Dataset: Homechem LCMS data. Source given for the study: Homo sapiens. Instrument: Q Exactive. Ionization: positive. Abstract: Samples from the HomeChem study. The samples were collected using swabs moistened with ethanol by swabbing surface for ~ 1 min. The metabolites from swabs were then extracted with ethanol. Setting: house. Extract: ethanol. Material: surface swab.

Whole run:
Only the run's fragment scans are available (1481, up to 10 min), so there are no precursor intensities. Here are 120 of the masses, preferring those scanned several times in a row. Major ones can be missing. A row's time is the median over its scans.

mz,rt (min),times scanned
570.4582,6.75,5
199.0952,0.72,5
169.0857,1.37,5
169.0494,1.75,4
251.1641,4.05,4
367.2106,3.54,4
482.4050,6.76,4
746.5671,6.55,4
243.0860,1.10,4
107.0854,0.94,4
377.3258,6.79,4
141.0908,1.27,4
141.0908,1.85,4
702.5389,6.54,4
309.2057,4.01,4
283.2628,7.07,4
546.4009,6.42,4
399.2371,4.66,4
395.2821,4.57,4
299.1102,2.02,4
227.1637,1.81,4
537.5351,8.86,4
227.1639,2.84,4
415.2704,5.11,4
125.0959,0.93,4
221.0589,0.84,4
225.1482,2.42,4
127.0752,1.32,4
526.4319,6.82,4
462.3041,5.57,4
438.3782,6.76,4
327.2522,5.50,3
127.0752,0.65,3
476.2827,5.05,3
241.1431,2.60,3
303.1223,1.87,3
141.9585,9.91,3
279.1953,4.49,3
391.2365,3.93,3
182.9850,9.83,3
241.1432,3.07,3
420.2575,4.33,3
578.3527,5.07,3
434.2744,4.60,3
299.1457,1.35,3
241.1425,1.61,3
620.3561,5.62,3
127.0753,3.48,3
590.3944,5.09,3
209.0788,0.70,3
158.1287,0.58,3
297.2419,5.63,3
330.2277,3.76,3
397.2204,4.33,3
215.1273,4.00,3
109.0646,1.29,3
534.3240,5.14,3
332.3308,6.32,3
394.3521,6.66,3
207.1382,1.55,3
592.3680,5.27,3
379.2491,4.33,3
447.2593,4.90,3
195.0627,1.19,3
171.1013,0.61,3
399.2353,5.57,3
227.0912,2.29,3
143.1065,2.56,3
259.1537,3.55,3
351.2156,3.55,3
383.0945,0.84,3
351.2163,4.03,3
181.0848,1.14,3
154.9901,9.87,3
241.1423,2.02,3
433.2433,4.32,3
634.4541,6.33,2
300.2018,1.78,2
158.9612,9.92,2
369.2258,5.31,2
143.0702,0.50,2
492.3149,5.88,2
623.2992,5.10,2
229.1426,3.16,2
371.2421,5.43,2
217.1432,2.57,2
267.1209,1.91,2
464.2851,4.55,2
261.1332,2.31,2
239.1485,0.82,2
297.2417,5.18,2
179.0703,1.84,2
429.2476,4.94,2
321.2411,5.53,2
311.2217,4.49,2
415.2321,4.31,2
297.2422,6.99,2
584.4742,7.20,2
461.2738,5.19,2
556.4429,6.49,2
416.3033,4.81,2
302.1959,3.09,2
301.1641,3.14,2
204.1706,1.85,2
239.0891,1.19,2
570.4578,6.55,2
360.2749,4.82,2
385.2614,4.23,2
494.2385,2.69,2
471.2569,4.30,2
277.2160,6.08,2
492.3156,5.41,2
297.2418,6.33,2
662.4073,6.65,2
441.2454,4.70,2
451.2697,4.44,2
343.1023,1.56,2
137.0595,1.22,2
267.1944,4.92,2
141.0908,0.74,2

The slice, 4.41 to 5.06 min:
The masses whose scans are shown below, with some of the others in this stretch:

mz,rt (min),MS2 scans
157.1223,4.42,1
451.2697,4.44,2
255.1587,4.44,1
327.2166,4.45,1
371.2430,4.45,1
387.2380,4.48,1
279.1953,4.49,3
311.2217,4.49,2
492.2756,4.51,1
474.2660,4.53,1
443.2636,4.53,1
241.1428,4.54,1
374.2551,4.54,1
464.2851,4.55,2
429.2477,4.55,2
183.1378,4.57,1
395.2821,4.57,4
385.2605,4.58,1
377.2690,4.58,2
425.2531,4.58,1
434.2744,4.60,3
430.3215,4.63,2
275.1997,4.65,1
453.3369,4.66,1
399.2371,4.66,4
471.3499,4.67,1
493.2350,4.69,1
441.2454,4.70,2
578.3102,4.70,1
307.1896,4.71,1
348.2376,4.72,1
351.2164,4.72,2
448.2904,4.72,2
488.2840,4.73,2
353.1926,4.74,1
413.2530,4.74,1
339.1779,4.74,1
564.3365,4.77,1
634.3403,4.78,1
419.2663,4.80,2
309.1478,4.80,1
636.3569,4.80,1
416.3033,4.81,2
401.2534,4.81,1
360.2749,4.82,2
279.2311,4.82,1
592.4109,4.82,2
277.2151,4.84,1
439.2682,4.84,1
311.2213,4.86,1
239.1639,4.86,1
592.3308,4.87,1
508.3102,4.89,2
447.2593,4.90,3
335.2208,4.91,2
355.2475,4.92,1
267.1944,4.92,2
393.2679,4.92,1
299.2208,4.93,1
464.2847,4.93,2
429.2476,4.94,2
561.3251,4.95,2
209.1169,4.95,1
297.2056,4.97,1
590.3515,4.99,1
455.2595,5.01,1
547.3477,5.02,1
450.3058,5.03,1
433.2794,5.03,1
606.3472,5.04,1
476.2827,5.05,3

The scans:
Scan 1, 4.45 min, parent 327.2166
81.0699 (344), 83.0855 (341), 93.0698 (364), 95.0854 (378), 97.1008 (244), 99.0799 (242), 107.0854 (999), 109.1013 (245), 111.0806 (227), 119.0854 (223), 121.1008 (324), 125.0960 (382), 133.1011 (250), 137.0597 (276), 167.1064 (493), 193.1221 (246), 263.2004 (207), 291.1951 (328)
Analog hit: FA 18:3;O2 | [M+H-H2O]+ | delta +34.0055 | +H2O2. That gives C18H31O5+. Treat the relationship as a lead only.
Fragment ions:
  193.1221 = C12H17O2+
  167.1064 = C10H15O2+
  133.1011 = C10H13+
  121.1008 = C9H13+
  119.0854 = C9H11+
  111.0806 = C7H11O+
  109.1013 = C8H13+
  107.0854 = C8H11+
  97.1008 = C7H13+
  95.0854 = C7H11+
  93.0698 = C7H9+
  83.0855 = C6H11+
  81.0699 = C6H9+

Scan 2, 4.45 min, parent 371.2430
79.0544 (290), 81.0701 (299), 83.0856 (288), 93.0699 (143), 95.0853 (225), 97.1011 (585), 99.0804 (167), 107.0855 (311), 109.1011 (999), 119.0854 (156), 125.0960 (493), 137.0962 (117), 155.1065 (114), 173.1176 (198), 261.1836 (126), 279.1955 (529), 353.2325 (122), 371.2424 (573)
The ion is C20H35O6+. Another ion of the same compound would help confirm this. Estimated probability 0.98.
Fragment ions:
  371.2424 = precursor
  353.2325 = C20H33O5+ (H2O lost)
  279.1955 = C17H27O3+ (C3H8O3 lost)
  261.1836 = C17H25O2+
  173.1176 = C9H17O3+
  155.1065 = C9H15O2+
  137.0962 = C9H13O+
  119.0854 = C9H11+
  109.1011 = C8H13+
  107.0855 = C8H11+
  99.0804 = C6H11O+
  97.1011 = C7H13+
  95.0853 = C7H11+
  93.0699 = C7H9+
  83.0856 = C6H11+
  81.0701 = C6H9+
  79.0544 = C6H7+

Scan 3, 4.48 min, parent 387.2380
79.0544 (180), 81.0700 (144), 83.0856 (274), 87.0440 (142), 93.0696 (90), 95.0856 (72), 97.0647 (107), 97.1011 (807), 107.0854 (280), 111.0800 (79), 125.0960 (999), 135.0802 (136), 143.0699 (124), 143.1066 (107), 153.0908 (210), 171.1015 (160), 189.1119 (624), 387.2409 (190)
Ion C20H35O7+, likely [M+H]+ of C20H34O7; structure open. Estimated probability 0.93.
Structure candidates for C20H34O7 [M+H]+, most likely first:
  CCOC(=O)CCCCCCCC(=O)OC(=O)CCCCCCCC(=O)O (in silico), p=14%
  not listed, p=86%
Fragment ions:
  387.2409 = precursor
  189.1119 = C9H17O4+
  171.1015 = C9H15O3+
  153.0908 = C9H13O2+
  143.1066 = C8H15O2+
  143.0699 = C7H11O3+
  111.0800 = C7H11O+
  107.0854 = C8H11+
  97.1011 = C7H13+
  97.0647 = C6H9O+
  95.0856 = C7H11+
  93.0696 = C7H9+
  87.0440 = C4H7O2+
  83.0856 = C6H11+
  81.0700 = C6H9+
  79.0544 = C6H7+

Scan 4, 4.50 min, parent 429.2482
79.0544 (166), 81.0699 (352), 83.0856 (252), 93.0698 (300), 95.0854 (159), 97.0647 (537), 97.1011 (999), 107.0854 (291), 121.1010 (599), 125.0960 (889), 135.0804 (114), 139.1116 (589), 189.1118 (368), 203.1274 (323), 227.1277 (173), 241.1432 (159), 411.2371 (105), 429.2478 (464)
The ion is C22H37O8+. Estimated probability 0.98.
Fragment ions:
  429.2478 = precursor
  411.2371 = C22H35O7+ (H2O lost)
  241.1432 = C13H21O4+
  227.1277 = C12H19O4+
  203.1274 = C10H19O4+
  189.1118 = C9H17O4+
  139.1116 = C9H15O+
  121.1010 = C9H13+
  107.0854 = C8H11+
  97.1011 = C7H13+
  97.0647 = C6H9O+
  95.0854 = C7H11+
  93.0698 = C7H9+
  83.0856 = C6H11+
  81.0699 = C6H9+
  79.0544 = C6H7+

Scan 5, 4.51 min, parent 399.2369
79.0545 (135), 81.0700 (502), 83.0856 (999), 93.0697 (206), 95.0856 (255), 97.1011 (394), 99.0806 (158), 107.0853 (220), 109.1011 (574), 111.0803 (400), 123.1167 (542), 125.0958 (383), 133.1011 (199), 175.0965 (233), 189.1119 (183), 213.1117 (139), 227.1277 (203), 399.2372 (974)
The ion is C21H35O7+. Another ion of the same compound would help confirm this. Estimated probability 0.92.
Fragment ions:
  399.2372 = precursor
  227.1277 = C12H19O4+
  213.1117 = C11H17O4+
  189.1119 = C9H17O4+
  175.0965 = C8H15O4+
  133.1011 = C10H13+
  123.1167 = C9H15+
  111.0803 = C7H11O+
  109.1011 = C8H13+
  107.0853 = C8H11+
  99.0806 = C6H11O+
  97.1011 = C7H13+
  95.0856 = C7H11+
  93.0697 = C7H9+
  83.0856 = C6H11+
  81.0700 = C6H9+
  79.0545 = C6H7+

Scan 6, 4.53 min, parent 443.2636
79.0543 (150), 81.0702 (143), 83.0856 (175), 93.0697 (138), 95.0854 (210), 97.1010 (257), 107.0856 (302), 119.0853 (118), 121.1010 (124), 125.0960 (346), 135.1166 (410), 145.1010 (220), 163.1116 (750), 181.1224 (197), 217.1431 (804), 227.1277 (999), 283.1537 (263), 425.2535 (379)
The ion is C23H39O8+. Estimated probability 0.98.
Fragment ions:
  425.2535 = C23H37O7+ (H2O lost)
  283.1537 = C15H23O5+
  227.1277 = C12H19O4+
  217.1431 = C11H21O4+
  181.1224 = C11H17O2+
  163.1116 = C11H15O+
  145.1010 = C11H13+
  135.1166 = C10H15+
  121.1010 = C9H13+
  119.0853 = C9H11+
  107.0856 = C8H11+
  97.1010 = C7H13+
  95.0854 = C7H11+
  93.0697 = C7H9+
  83.0856 = C6H11+
  81.0702 = C6H9+
  79.0543 = C6H7+

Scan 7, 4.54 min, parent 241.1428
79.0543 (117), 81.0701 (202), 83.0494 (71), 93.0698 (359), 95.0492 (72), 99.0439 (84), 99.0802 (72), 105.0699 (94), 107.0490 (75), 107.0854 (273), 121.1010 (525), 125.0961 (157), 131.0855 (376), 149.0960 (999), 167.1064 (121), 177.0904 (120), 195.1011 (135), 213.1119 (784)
The ion is C13H21O4+. May be an in-source fragment. Estimated probability 1.00.
Fragment ions:
  213.1119 = C11H17O4+ (C2H4 lost)
  195.1011 = C11H15O3+ (C2H6O lost)
  177.0904 = C11H13O2+
  167.1064 = C10H15O2+ (C3H6O2 lost)
  149.0960 = C10H13O+ (C3H8O3 lost)
  131.0855 = C10H11+
  121.1010 = C9H13+
  107.0854 = C8H11+
  107.0490 = C7H7O+
  105.0699 = C8H9+
  99.0802 = C6H11O+
  99.0439 = C5H7O2+
  95.0492 = C6H7O+
  93.0698 = C7H9+
  83.0494 = C5H7O+
  81.0701 = C6H9+
  79.0543 = C6H7+

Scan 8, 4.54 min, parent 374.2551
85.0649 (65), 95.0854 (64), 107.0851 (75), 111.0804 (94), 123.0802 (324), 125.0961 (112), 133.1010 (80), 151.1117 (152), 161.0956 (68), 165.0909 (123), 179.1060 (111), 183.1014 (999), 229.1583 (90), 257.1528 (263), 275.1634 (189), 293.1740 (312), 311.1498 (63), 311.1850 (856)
Ion C19H36NO6+, likely [M+NH4]+ of C19H32O6; structure open. Estimated probability 0.92.
Fragment ions:
  311.1850 = C17H27O5+
  293.1740 = C17H25O4+
  275.1634 = C17H23O3+
  257.1528 = C17H21O2+
  229.1583 = C16H21O+
  183.1014 = C10H15O3+
  179.1060 = C11H15O2+
  165.0909 = C10H13O2+
  161.0956 = C11H13O+
  151.1117 = C10H15O+
  133.1010 = C10H13+
  111.0804 = C7H11O+
  107.0851 = C8H11+
  95.0854 = C7H11+
  85.0649 = C5H9O+

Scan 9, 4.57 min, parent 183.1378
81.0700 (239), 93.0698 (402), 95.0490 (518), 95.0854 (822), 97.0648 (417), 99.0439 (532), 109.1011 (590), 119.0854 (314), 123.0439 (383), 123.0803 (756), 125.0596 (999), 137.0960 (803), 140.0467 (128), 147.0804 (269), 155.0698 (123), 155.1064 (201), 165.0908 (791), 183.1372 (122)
The ion is C11H19O2+. Estimated probability 0.99.
Fragment ions:
  183.1372 = precursor
  155.1064 = C9H15O2+ (C2H4 lost)
  137.0960 = C9H13O+ (C2H6O lost)
  125.0596 = C7H9O2+ (C4H10 lost)
  119.0854 = C9H11+
  109.1011 = C8H13+ (C3H6O2 lost)
  99.0439 = C5H7O2+ (C6H12 lost)
  97.0648 = C6H9O+ (C5H10O lost)
  95.0854 = C7H11+ (C4H8O2 lost)
  95.0490 = C6H7O+ (C5H12O lost)
  93.0698 = C7H9+ (C4H10O2 lost)
  81.0700 = C6H9+

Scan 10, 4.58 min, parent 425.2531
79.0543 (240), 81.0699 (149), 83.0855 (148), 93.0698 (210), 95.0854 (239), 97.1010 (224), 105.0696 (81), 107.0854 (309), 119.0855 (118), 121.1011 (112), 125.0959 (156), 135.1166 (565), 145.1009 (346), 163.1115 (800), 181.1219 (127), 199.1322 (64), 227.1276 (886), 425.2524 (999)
Tentative composition C23H37O7+. Estimated probability 0.81.
Fragment ions:
  425.2524 = precursor
  227.1276 = C12H19O4+
  199.1322 = C11H19O3+
  181.1219 = C11H17O2+
  163.1115 = C11H15O+
  145.1009 = C11H13+
  135.1166 = C10H15+
  121.1011 = C9H13+
  119.0855 = C9H11+
  107.0854 = C8H11+
  105.0696 = C8H9+
  97.1010 = C7H13+
  95.0854 = C7H11+
  93.0698 = C7H9+
  83.0855 = C6H11+
  81.0699 = C6H9+
  79.0543 = C6H7+

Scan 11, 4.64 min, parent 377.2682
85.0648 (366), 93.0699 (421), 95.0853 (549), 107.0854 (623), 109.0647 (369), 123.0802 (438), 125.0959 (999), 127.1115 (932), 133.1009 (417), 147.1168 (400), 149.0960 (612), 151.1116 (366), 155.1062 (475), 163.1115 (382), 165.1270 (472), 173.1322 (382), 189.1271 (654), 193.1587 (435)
The ion is best explained as C23H37O4+.
Fragment ions:
  193.1587 = C13H21O+
  189.1271 = C13H17O+
  173.1322 = C13H17+
  165.1270 = C11H17O+
  163.1115 = C11H15O+
  155.1062 = C9H15O2+
  151.1116 = C10H15O+
  149.0960 = C10H13O+
  147.1168 = C11H15+
  133.1009 = C10H13+
  127.1115 = C8H15O+
  109.0647 = C7H9O+
  107.0854 = C8H11+
  95.0853 = C7H11+
  93.0699 = C7H9+
  85.0648 = C5H9O+

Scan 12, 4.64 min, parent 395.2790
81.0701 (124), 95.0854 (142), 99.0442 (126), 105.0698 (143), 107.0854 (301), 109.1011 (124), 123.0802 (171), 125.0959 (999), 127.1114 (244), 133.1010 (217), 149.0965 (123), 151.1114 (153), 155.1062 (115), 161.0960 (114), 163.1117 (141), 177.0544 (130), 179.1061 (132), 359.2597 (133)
The ion is C23H39O5+. Estimated probability 0.98.
Fragment ions:
  179.1061 = C11H15O2+
  177.0544 = C10H9O3+
  163.1117 = C11H15O+
  161.0960 = C11H13O+
  155.1062 = C9H15O2+
  151.1114 = C10H15O+
  149.0965 = C10H13O+
  133.1010 = C10H13+
  127.1114 = C8H15O+
  109.1011 = C8H13+
  107.0854 = C8H11+
  105.0698 = C8H9+
  99.0442 = C5H7O2+
  95.0854 = C7H11+
  81.0701 = C6H9+

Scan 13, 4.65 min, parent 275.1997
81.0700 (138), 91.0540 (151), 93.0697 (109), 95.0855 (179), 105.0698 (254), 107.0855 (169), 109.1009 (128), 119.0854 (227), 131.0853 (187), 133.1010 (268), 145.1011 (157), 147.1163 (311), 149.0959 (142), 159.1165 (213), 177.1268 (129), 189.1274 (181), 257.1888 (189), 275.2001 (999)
The ion is C18H27O2+. Estimated probability 1.00. Class: Fatty Acyls.
Fragment ions:
  275.2001 = precursor
  257.1888 = C18H25O+ (H2O lost)
  189.1274 = C13H17O+ (C5H10O lost)
  177.1268 = C12H17O+ (C6H10O lost)
  159.1165 = C12H15+
  149.0959 = C10H13O+
  147.1163 = C11H15+
  145.1011 = C11H13+
  133.1010 = C10H13+
  131.0853 = C10H11+
  119.0854 = C9H11+
  109.1009 = C8H13+
  107.0855 = C8H11+
  105.0698 = C8H9+
  95.0855 = C7H11+
  93.0697 = C7H9+
  91.0540 = C7H7+
  81.0700 = C6H9+

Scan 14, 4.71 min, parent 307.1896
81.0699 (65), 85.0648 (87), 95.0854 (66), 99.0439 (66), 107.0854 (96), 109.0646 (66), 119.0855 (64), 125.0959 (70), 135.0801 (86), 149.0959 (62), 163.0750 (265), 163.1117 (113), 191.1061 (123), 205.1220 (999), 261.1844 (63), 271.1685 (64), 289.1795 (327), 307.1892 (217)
The ion is C18H27O4+. Estimated probability 1.00.
Fragment ions:
  307.1892 = precursor
  289.1795 = C18H25O3+ (H2O lost)
  271.1685 = C18H23O2+ (2 H2O lost)
  261.1844 = C17H25O2+ (CH2O2 lost)
  205.1220 = C13H17O2+
  191.1061 = C12H15O2+
  163.1117 = C11H15O+
  163.0750 = C10H11O2+
  149.0959 = C10H13O+
  119.0855 = C9H11+
  109.0646 = C7H9O+
  107.0854 = C8H11+
  99.0439 = C5H7O2+
  95.0854 = C7H11+
  85.0648 = C5H9O+
  81.0699 = C6H9+

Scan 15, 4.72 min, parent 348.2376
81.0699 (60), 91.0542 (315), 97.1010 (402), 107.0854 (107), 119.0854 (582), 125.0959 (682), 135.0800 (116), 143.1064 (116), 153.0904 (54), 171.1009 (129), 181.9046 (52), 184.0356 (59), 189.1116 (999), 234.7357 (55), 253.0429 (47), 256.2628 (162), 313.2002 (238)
The ion is C17H34NO6+. Estimated probability 1.00. Class: Fatty Acyls.
Fragment ions:
  313.2002 = C17H29O5+ (H2O + NH3 lost)
  189.1116 = C9H17O4+
  171.1009 = C9H15O3+
  153.0904 = C9H13O2+
  143.1064 = C8H15O2+
  119.0854 = C9H11+
  107.0854 = C8H11+
  97.1010 = C7H13+
  91.0542 = C7H7+
  81.0699 = C6H9+

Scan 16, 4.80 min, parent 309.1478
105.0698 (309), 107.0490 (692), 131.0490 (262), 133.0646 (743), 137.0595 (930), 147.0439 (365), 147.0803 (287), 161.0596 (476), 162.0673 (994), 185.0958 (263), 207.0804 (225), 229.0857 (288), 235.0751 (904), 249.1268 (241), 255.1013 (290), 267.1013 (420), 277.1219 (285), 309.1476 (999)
The ion is C20H21O3+. Estimated probability 0.98.
Fragment ions:
  309.1476 = precursor
  277.1219 = C19H17O2+ (CH4O lost)
  267.1013 = C17H15O3+ (C3H6 lost)
  255.1013 = C16H15O3+ (C4H6 lost)
  249.1268 = C18H17O+ (C2H4O2 lost)
  235.0751 = C16H11O2+ (C4H10O lost)
  229.0857 = C14H13O3+ (C6H8 lost)
  207.0804 = C15H11O+
  185.0958 = C13H13O+
  162.0673 = C10H10O2+•
  161.0596 = C10H9O2+
  147.0803 = C10H11O+
  147.0439 = C9H7O2+
  137.0595 = C8H9O2+
  133.0646 = C9H9O+
  131.0490 = C9H7O+
  107.0490 = C7H7O+
  105.0698 = C8H9+

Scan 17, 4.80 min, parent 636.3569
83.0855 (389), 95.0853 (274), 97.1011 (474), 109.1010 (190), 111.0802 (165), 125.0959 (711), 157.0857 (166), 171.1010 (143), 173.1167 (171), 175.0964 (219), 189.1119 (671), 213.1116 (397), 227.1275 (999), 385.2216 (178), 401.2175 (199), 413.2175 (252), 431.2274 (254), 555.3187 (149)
Ion C30H54NO13+, likely [M+NH4]+ of C30H50O13; structure open. Estimated probability 0.98.
Fragment ions:
  431.2274 = C21H35O9+
  413.2175 = C21H33O8+
  401.2175 = C20H33O8+
  385.2216 = C20H33O7+
  227.1275 = C12H19O4+
  213.1116 = C11H17O4+
  189.1119 = C9H17O4+
  175.0964 = C8H15O4+
  173.1167 = C9H17O3+
  171.1010 = C9H15O3+
  157.0857 = C8H13O3+
  111.0802 = C7H11O+
  109.1010 = C8H13+
  97.1011 = C7H13+
  95.0853 = C7H11+
  83.0855 = C6H11+

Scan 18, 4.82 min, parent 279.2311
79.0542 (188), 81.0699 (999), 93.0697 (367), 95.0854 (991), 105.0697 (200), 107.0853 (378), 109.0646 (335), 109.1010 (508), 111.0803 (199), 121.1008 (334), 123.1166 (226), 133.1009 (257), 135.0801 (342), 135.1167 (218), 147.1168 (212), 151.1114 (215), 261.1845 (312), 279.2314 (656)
The ion is C18H31O2+. Estimated probability 1.00.
Fragment ions:
  279.2314 = precursor
  151.1114 = C10H15O+
  147.1168 = C11H15+
  135.1167 = C10H15+
  133.1009 = C10H13+
  123.1166 = C9H15+
  121.1008 = C9H13+
  111.0803 = C7H11O+
  109.1010 = C8H13+
  109.0646 = C7H9O+
  107.0853 = C8H11+
  105.0697 = C8H9+
  95.0854 = C7H11+
  93.0697 = C7H9+
  81.0699 = C6H9+
  79.0542 = C6H7+

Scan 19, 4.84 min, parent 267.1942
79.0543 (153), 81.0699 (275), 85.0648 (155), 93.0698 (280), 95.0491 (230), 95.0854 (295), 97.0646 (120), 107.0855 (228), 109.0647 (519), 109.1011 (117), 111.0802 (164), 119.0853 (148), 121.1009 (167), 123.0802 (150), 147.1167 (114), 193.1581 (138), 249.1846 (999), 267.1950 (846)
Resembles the [M+H-2H2O]+ spectrum of FA 18:2;O3 (m/z 293.2111); the precursor differs by -C2H2. That gives C16H27O3+. The scaffold is a hypothesis.
Fragment ions:
  267.1950 = precursor
  249.1846 = C16H25O2+ (H2O lost)
  147.1167 = C11H15+
  121.1009 = C9H13+
  119.0853 = C9H11+
  111.0802 = C7H11O+
  109.1011 = C8H13+
  109.0647 = C7H9O+
  107.0855 = C8H11+
  97.0646 = C6H9O+
  95.0854 = C7H11+
  95.0491 = C6H7O+
  93.0698 = C7H9+
  81.0699 = C6H9+
  79.0543 = C6H7+

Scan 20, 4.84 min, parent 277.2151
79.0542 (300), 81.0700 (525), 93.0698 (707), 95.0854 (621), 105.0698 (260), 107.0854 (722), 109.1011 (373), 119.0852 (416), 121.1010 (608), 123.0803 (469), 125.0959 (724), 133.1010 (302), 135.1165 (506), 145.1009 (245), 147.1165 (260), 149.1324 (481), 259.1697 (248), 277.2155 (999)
The ion is C18H29O2+. Estimated probability 1.00. Class: Prenol lipids.
Fragment ions:
  277.2155 = precursor
  149.1324 = C11H17+
  147.1165 = C11H15+
  145.1009 = C11H13+
  135.1165 = C10H15+
  133.1010 = C10H13+
  121.1010 = C9H13+
  119.0852 = C9H11+
  109.1011 = C8H13+
  107.0854 = C8H11+
  105.0698 = C8H9+
  95.0854 = C7H11+
  93.0698 = C7H9+
  81.0700 = C6H9+
  79.0542 = C6H7+

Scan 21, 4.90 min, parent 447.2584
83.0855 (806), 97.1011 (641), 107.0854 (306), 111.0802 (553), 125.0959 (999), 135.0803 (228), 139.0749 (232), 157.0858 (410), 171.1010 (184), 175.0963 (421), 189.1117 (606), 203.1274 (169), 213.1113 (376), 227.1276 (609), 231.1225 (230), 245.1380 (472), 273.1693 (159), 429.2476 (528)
Ion C22H39O9+, likely [M+H]+ of C22H38O9; structure open. Estimated probability 1.00.
Fragment ions:
  429.2476 = C22H37O8+ (H2O lost)
  273.1693 = C14H25O5+
  245.1380 = C12H21O5+
  231.1225 = C11H19O5+
  227.1276 = C12H19O4+
  213.1113 = C11H17O4+
  203.1274 = C10H19O4+
  189.1117 = C9H17O4+
  175.0963 = C8H15O4+
  171.1010 = C9H15O3+
  157.0858 = C8H13O3+
  139.0749 = C8H11O2+
  111.0802 = C7H11O+
  107.0854 = C8H11+
  97.1011 = C7H13+
  83.0855 = C6H11+

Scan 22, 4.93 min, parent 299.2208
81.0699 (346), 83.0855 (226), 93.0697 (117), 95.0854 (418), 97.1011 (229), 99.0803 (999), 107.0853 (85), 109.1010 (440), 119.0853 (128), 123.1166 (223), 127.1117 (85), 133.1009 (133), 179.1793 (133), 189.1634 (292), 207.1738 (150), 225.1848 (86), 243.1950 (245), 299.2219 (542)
The ion is C17H31O4+. Another ion of the same compound would help confirm this. Estimated probability 0.92.
Fragment ions:
  299.2219 = precursor
  243.1950 = C14H27O3+ (C3H4O lost)
  225.1848 = C14H25O2+ (C3H6O2 lost)
  207.1738 = C14H23O+ (C3H8O3 lost)
  189.1634 = C14H21+
  179.1793 = C13H23+
  133.1009 = C10H13+
  127.1117 = C8H15O+
  123.1166 = C9H15+
  119.0853 = C9H11+
  109.1010 = C8H13+
  107.0853 = C8H11+
  99.0803 = C6H11O+
  97.1011 = C7H13+
  95.0854 = C7H11+
  93.0697 = C7H9+
  83.0855 = C6H11+
  81.0699 = C6H9+

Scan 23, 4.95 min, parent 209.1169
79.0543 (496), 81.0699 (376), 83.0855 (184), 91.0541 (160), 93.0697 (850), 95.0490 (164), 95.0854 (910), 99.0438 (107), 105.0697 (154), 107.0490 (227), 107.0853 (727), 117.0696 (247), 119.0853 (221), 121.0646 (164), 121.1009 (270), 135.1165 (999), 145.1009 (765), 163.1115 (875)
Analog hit: Dihydroactinidiolide | CC1(C)CCCC2(C)OC(=O)C=C12 | [M+H]+ | delta +27.9949 | +CO. That gives C12H16O3 ([M+H]+). Treat the relationship as a lead only.
Fragment ions:
  163.1115 = C11H15O+ (CH2O2 lost)
  145.1009 = C11H13+ (CH2O2 + H2O lost)
  135.1165 = C10H15+ (C2H2O3 lost)
  121.1009 = C9H13+ (C3H4O3 lost)
  121.0646 = C8H9O+ (C4H8O2 lost)
  119.0853 = C9H11+ (C3H6O3 lost)
  117.0696 = C9H9+ (C3H8O3 lost)
  107.0853 = C8H11+
  107.0490 = C7H7O+
  105.0697 = C8H9+
  95.0854 = C7H11+
  95.0490 = C6H7O+
  93.0697 = C7H9+
  91.0541 = C7H7+
  81.0699 = C6H9+
  79.0543 = C6H7+

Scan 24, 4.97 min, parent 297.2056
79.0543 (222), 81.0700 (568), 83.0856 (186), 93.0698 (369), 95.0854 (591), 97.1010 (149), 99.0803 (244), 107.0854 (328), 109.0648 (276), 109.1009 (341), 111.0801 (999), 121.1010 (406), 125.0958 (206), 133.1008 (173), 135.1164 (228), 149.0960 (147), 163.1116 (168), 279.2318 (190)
The ion is C17H29O4+. Estimated probability 0.97.
Fragment ions:
  163.1116 = C11H15O+
  149.0960 = C10H13O+
  135.1164 = C10H15+
  133.1008 = C10H13+
  121.1010 = C9H13+
  111.0801 = C7H11O+
  109.1009 = C8H13+
  109.0648 = C7H9O+
  107.0854 = C8H11+
  99.0803 = C6H11O+
  97.1010 = C7H13+
  95.0854 = C7H11+
  93.0698 = C7H9+
  83.0856 = C6H11+
  81.0700 = C6H9+
  79.0543 = C6H7+

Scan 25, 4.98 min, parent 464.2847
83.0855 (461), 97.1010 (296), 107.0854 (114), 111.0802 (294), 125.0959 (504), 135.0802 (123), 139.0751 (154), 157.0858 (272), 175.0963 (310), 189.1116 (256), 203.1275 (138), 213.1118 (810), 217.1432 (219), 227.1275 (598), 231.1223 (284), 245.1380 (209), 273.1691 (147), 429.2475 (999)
Comes out with scan 21, and the two masses fit one molecule, C22H38O9, as [M+H]+ there and [M+NH4]+ here. That would make the ion C22H42NO9+.
Fragment ions:
  429.2475 = C22H37O8+ (H2O + NH3 lost)
  273.1691 = C14H25O5+
  245.1380 = C12H21O5+
  231.1223 = C11H19O5+
  227.1275 = C12H19O4+
  217.1432 = C11H21O4+
  213.1118 = C11H17O4+
  203.1275 = C10H19O4+
  189.1116 = C9H17O4+
  175.0963 = C8H15O4+
  157.0858 = C8H13O3+
  139.0751 = C8H11O2+
  111.0802 = C7H11O+
  107.0854 = C8H11+
  97.1010 = C7H13+
  83.0855 = C6H11+

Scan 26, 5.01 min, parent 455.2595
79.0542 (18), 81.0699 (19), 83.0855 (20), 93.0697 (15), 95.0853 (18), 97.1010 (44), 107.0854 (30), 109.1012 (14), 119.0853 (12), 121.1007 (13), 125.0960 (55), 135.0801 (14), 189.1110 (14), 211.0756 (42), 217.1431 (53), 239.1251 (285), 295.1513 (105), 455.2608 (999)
The ion is C22H40NaO8+. Another ion of the same compound would help confirm this. Estimated probability 0.91.
Fragment ions:
  455.2608 = precursor
  295.1513 = C14H24NaO5+
  239.1251 = C11H20NaO4+
  217.1431 = C11H21O4+
  211.0756 = C14H11O2+
  189.1110 = C9H17O4+
  121.1007 = C9H13+
  119.0853 = C9H11+
  109.1012 = C8H13+
  107.0854 = C8H11+
  97.1010 = C7H13+
  95.0853 = C7H11+
  93.0697 = C7H9+
  83.0855 = C6H11+
  81.0699 = C6H9+
  79.0542 = C6H7+

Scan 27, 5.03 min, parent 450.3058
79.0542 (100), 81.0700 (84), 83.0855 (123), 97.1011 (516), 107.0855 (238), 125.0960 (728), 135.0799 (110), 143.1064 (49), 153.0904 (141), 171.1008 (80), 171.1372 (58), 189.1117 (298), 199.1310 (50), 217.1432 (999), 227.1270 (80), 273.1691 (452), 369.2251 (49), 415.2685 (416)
The ion is C22H44NO8+. Estimated probability 0.98.
Fragment ions:
  415.2685 = C22H39O7+ (H2O + NH3 lost)
  369.2251 = C20H33O6+
  273.1691 = C14H25O5+
  227.1270 = C12H19O4+
  217.1432 = C11H21O4+
  189.1117 = C9H17O4+
  171.1372 = C10H19O2+
  171.1008 = C9H15O3+
  153.0904 = C9H13O2+
  143.1064 = C8H15O2+
  107.0855 = C8H11+
  97.1011 = C7H13+
  83.0855 = C6H11+
  81.0700 = C6H9+
  79.0542 = C6H7+

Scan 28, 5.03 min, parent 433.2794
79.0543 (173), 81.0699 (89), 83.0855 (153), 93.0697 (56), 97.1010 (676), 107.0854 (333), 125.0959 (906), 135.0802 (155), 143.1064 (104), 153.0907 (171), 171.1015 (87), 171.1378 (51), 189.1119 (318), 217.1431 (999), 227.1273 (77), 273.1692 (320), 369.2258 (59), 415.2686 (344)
Tentative composition C22H41O8+. Estimated probability 0.88.
Fragment ions:
  415.2686 = C22H39O7+ (H2O lost)
  369.2258 = C20H33O6+
  273.1692 = C14H25O5+
  227.1273 = C12H19O4+
  217.1431 = C11H21O4+
  189.1119 = C9H17O4+
  171.1378 = C10H19O2+
  171.1015 = C9H15O3+
  153.0907 = C9H13O2+
  143.1064 = C8H15O2+
  107.0854 = C8H11+
  97.1010 = C7H13+
  93.0697 = C7H9+
  83.0855 = C6H11+
  81.0699 = C6H9+
  79.0543 = C6H7+

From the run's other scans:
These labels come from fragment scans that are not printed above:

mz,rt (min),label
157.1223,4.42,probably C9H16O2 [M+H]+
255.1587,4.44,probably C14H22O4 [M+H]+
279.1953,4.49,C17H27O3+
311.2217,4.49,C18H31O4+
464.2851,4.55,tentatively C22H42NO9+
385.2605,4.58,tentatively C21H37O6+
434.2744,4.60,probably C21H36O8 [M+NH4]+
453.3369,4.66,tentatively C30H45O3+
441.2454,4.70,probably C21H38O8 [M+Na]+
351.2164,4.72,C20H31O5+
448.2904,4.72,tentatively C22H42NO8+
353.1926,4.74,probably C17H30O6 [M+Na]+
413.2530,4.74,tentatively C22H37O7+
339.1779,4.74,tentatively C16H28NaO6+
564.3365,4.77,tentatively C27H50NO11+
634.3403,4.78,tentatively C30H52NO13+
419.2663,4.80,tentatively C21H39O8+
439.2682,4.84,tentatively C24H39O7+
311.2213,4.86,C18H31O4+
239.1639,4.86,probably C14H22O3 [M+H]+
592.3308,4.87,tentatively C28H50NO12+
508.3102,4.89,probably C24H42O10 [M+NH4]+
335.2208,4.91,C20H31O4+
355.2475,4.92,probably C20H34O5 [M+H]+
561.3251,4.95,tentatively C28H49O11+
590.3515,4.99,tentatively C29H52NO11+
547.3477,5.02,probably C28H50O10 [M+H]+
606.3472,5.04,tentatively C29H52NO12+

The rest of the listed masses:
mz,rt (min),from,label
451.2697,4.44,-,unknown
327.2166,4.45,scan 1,C18H31O5+
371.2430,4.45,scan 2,probably C20H35O6+
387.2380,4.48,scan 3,probably C20H34O7 [M+H]+
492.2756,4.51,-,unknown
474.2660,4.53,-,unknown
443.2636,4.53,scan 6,C23H39O8+
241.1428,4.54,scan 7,C13H21O4+
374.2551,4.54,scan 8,probably C19H32O6 [M+NH4]+
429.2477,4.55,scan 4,C22H37O8+
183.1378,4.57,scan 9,C11H19O2+
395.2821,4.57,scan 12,C23H39O5+
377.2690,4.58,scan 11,C23H37O4+
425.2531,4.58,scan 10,tentatively C23H37O7+
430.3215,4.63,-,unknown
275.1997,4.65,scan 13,C18H27O2+
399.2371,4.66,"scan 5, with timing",probably [M+H-H2O]+ of the molecule that gives 434.2744 (C21H36O8)
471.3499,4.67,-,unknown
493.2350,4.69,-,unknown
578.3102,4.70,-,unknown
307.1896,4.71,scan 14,C18H27O4+
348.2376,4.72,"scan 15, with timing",probably [M+NH4]+ of the molecule that gives 353.1926 (C17H30O6)
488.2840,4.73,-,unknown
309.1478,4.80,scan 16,C20H21O3+
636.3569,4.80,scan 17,probably C30H50O13 [M+NH4]+
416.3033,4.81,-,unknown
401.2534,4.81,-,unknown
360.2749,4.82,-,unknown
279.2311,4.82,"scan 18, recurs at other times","C18H31O2+ (perhaps background, or a peak's tail)"
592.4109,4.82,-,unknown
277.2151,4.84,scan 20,C18H29O2+
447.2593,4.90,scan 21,probably C22H38O9 [M+H]+
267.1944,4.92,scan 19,C16H27O3+
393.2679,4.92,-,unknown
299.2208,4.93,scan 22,probably C17H31O4+
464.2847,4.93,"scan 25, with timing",probably [M+NH4]+ of the molecule that gives 447.2593 (C22H38O9)
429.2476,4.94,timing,probably [M+H-H2O]+ of the molecule that gives 447.2593 (C22H38O9)
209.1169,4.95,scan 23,probably C12H16O3 [M+H]+
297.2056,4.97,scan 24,C17H29O4+
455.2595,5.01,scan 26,probably C22H40NaO8+
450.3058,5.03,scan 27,C22H44NO8+
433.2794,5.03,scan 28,tentatively C22H41O8+
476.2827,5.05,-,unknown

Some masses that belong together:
- At 4.60 min, 2 masses probably come from one molecule, C21H36O8: 434.2744 [M+NH4]+ and 399.2371 [M+H-H2O]+.
- At 4.74 min, 2 masses probably come from one molecule, C17H30O6: 353.1926 [M+Na]+ and 348.2376 [M+NH4]+.
- At 4.90 min, 3 masses probably come from one molecule, C22H38O9: 447.2593 [M+H]+, 464.2847 [M+NH4]+ and 429.2476 [M+H-H2O]+.